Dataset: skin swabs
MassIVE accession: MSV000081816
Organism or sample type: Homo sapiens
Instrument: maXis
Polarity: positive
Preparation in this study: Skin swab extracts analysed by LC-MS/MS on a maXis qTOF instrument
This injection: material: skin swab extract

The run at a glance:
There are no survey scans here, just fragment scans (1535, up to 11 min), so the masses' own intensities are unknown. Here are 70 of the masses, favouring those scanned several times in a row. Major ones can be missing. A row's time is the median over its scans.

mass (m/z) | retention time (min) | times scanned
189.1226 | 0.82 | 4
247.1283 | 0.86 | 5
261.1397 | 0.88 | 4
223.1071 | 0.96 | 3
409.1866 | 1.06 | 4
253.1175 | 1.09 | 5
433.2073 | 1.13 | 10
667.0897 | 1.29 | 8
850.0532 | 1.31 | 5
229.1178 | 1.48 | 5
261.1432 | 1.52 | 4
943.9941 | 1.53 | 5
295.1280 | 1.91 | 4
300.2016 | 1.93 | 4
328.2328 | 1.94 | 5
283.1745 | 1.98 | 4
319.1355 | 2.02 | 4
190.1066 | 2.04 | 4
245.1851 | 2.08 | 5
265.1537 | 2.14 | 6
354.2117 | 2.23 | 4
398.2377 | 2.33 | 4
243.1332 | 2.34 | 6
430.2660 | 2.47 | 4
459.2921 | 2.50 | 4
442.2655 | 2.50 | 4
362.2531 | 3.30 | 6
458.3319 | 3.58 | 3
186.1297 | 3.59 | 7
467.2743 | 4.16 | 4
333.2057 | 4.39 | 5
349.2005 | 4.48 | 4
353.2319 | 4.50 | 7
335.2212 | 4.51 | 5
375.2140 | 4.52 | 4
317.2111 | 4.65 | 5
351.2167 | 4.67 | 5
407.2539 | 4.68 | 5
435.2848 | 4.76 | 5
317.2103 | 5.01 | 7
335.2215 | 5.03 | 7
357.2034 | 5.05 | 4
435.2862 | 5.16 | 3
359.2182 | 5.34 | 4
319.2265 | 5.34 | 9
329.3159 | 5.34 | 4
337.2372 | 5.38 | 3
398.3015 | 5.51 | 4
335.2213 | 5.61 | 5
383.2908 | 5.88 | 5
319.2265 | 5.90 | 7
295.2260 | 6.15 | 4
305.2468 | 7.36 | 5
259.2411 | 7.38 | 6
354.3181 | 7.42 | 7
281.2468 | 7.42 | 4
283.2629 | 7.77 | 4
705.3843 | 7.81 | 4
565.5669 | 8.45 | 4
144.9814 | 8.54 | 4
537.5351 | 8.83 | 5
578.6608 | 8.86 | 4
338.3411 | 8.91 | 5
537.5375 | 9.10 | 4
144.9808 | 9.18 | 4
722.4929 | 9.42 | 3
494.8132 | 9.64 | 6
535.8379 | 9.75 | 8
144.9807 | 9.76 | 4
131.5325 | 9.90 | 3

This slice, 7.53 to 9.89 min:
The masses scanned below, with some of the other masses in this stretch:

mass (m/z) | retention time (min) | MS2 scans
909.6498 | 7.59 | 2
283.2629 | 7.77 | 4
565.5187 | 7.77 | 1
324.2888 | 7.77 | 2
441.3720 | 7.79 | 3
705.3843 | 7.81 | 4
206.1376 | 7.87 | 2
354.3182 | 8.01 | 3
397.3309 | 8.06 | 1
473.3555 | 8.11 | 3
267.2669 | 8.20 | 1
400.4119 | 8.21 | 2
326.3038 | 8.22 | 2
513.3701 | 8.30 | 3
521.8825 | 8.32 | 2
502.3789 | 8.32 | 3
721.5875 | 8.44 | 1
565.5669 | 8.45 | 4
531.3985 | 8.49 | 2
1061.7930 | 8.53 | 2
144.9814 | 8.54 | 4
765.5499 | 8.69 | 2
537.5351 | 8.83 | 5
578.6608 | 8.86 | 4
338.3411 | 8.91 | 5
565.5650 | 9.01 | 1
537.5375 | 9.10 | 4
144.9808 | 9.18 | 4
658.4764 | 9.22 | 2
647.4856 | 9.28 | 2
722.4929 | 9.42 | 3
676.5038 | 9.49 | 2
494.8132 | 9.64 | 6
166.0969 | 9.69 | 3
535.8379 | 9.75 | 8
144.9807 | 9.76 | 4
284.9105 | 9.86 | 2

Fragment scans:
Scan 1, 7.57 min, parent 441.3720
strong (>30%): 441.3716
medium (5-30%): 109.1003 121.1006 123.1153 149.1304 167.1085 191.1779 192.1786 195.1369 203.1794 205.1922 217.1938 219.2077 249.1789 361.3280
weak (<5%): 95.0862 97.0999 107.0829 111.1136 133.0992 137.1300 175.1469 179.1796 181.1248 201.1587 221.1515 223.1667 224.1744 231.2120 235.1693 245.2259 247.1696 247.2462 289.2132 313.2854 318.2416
The ion is C30H49O2+. (p = 1.00).
Peak formulas, by exact mass:
- m/z 441.3716 C30H49O2+ precursor
- m/z 313.2854 C23H37+
- m/z 289.2132 C19H29O2+
- m/z 247.1696 C16H23O2+
- m/z 245.2259 C18H29+
- m/z 235.1693 C15H23O2+
- m/z 231.2120 C17H27+
- m/z 223.1667 C14H23O2+
- m/z 221.1515 C14H21O2+
- m/z 217.1938 C16H25+
- m/z 203.1794 C15H23+
- m/z 195.1369 C12H19O2+
- m/z 191.1779 C14H23+
- m/z 179.1796 C13H23+
- m/z 175.1469 C13H19+
- m/z 149.1304 C11H17+
- m/z 133.0992 C10H13+
- m/z 123.1153 C9H15+
- m/z 121.1006 C9H13+
- m/z 109.1003 C8H13+
- m/z 97.0999 C7H13+
- m/z 95.0862 C7H11+

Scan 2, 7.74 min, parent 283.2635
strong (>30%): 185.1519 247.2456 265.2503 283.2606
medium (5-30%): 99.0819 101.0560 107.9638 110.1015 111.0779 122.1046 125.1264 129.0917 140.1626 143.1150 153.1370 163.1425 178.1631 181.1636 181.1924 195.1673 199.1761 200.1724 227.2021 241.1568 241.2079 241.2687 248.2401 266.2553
C18H35O2+; most likely C18H34O2 as [M+H]+. No structure assigned.

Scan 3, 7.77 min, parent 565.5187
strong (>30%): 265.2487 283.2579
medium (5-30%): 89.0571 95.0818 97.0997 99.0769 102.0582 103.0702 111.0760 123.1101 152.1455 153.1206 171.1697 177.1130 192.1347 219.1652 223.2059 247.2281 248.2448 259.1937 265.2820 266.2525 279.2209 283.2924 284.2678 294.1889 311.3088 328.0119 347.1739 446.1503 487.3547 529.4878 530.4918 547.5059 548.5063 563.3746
Elutes with scan 2, and together they fit one molecule, C18H34O2, as [M+H]+ there and [2M+H]+ here. The ion is then C36H69O4+.

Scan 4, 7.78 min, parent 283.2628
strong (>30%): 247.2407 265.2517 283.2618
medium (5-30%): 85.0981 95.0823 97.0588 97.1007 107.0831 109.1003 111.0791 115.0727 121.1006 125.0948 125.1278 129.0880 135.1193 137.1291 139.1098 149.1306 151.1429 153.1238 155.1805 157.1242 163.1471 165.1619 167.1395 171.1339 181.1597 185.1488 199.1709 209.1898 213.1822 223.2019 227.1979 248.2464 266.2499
The ion is C18H35O2+. (p = 1.00).
Peak formulas, by exact mass:
- m/z 283.2618 C18H35O2+ precursor
- m/z 265.2517 C18H33O+ (H2O lost)
- m/z 247.2407 C18H31+ (2 H2O lost)
- m/z 227.1979 C14H27O2+ (C4H8 lost)
- m/z 213.1822 C13H25O2+ (C5H10 lost)
- m/z 209.1898 C14H25O+ (C4H10O lost)
- m/z 199.1709 C12H23O2+ (C6H12 lost)
- m/z 181.1597 C12H21O+
- m/z 165.1619 C12H21+
- m/z 155.1805 C11H23+
- m/z 149.1306 C11H17+
- m/z 139.1098 C9H15O+
- m/z 125.0948 C8H13O+
- m/z 121.1006 C9H13+
- m/z 111.0791 C7H11O+
- m/z 109.1003 C8H13+
- m/z 97.1007 C7H13+

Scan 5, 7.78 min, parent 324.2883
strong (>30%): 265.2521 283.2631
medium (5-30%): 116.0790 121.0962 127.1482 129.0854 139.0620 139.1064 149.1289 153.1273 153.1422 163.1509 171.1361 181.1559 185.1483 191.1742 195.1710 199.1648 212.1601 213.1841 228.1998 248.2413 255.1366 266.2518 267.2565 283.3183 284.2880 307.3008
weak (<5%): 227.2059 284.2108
Tentative composition C20H38NO2+. Some main peaks are unassigned, so the spectrum may be mixed.

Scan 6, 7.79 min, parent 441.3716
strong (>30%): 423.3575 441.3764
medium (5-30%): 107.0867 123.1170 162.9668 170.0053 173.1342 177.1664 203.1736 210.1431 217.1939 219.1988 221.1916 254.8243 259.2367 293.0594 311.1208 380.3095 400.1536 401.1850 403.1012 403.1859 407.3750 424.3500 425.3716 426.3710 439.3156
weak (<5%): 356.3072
Tentative composition C30H49O2+.

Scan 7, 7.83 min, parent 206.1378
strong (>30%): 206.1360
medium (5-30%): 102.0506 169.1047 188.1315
Tentative composition C9H20NO4+.

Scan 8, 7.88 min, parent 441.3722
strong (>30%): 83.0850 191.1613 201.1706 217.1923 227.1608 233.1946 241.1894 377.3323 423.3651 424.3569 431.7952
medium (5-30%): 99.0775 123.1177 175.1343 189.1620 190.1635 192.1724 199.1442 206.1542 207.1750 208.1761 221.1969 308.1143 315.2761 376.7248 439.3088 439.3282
Tentative composition C30H49O2+. Some main peaks are unassigned, so the spectrum may be mixed.

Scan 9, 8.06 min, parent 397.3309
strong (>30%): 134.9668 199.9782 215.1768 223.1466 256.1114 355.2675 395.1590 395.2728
Tentative composition C22H46NaO4+. Another ion of the same compound would help confirm this.

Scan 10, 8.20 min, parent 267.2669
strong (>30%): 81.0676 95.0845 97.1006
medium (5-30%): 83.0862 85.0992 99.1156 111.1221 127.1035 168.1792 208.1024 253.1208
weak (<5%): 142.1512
Tentative composition C18H35O+. This scan alone may not settle the call. (p = 0.84).
Peak formulas, by exact mass:
- m/z 99.1156 C7H15+
- m/z 97.1006 C7H13+
- m/z 95.0845 C7H11+
- m/z 85.0992 C6H13+
- m/z 83.0862 C6H11+

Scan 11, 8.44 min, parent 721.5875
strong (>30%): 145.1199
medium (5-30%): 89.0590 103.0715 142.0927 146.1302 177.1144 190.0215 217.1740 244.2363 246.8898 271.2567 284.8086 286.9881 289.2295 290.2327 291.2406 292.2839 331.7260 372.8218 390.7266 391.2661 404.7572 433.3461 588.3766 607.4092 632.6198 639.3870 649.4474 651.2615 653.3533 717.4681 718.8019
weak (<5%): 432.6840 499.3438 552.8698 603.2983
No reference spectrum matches. No formula scored well. Fragments with one fitting formula: 146.1302 C6H16N3O+, 89.0590 C4H9O2+.

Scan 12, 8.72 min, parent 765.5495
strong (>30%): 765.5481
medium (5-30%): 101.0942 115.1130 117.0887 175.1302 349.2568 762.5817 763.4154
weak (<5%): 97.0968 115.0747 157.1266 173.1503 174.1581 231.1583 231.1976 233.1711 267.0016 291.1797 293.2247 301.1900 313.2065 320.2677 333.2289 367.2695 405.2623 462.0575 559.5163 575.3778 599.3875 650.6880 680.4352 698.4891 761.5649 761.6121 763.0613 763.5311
Tentative composition C42H79NaO8P+. Another ion of the same compound would help confirm this.

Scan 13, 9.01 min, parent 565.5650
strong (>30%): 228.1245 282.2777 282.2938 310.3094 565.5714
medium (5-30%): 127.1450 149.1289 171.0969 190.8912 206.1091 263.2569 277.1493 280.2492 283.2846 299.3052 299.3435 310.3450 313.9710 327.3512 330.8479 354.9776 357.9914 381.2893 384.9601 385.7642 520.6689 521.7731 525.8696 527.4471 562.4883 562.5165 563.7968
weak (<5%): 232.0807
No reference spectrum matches. Tentative formulas, best first: C36H73N2O2+, score 0.17.

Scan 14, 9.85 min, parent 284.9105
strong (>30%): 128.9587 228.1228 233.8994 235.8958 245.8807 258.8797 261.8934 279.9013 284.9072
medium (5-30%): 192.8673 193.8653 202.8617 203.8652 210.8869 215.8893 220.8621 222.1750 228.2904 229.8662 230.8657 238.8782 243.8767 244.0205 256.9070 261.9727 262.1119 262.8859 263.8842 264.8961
Likely inorganic or metal-containing ion. This scan alone may not settle the call. (p = 0.76)

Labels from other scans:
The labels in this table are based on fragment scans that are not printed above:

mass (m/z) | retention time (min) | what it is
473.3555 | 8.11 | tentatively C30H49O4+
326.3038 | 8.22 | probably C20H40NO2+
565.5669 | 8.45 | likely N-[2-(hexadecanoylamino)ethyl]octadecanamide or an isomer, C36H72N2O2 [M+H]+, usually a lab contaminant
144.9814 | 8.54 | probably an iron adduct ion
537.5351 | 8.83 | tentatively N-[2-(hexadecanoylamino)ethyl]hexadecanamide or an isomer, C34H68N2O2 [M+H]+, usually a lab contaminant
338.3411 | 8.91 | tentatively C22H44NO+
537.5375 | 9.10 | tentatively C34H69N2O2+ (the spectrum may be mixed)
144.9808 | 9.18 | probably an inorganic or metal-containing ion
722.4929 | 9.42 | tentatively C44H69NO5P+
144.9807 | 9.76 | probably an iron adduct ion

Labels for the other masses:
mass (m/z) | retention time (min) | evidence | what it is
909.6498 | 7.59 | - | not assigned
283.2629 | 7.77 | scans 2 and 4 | probably C18H34O2 [M+H]+
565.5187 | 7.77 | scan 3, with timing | probably [2M+H]+ of the molecule that gives 283.2629 (C18H34O2)
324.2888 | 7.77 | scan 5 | tentatively C20H38NO2+ (the spectrum may be mixed)
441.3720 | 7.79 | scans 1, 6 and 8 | C30H49O2+
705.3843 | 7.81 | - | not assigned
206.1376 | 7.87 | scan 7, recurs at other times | tentatively C9H20NO4+ (perhaps background, or a peak's tail)
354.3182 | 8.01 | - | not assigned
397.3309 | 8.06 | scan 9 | tentatively C22H46NaO4+
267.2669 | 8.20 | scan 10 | tentatively C18H35O+
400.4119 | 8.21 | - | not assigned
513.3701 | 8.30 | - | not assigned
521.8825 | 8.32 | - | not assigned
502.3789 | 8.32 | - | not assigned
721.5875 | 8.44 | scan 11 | not assigned
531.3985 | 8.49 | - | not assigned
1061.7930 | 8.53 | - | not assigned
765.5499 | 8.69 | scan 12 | tentatively C42H79NaO8P+
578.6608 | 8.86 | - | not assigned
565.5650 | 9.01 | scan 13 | not assigned
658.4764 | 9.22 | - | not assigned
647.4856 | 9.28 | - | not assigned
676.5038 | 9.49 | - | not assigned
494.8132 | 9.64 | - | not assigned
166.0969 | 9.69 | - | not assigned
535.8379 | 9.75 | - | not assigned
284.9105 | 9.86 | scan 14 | probably an inorganic or metal-containing ion

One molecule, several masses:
- At 7.77 min, 2 masses probably come from one molecule, C18H34O2: 283.2629 [M+H]+ and 565.5187 [2M+H]+.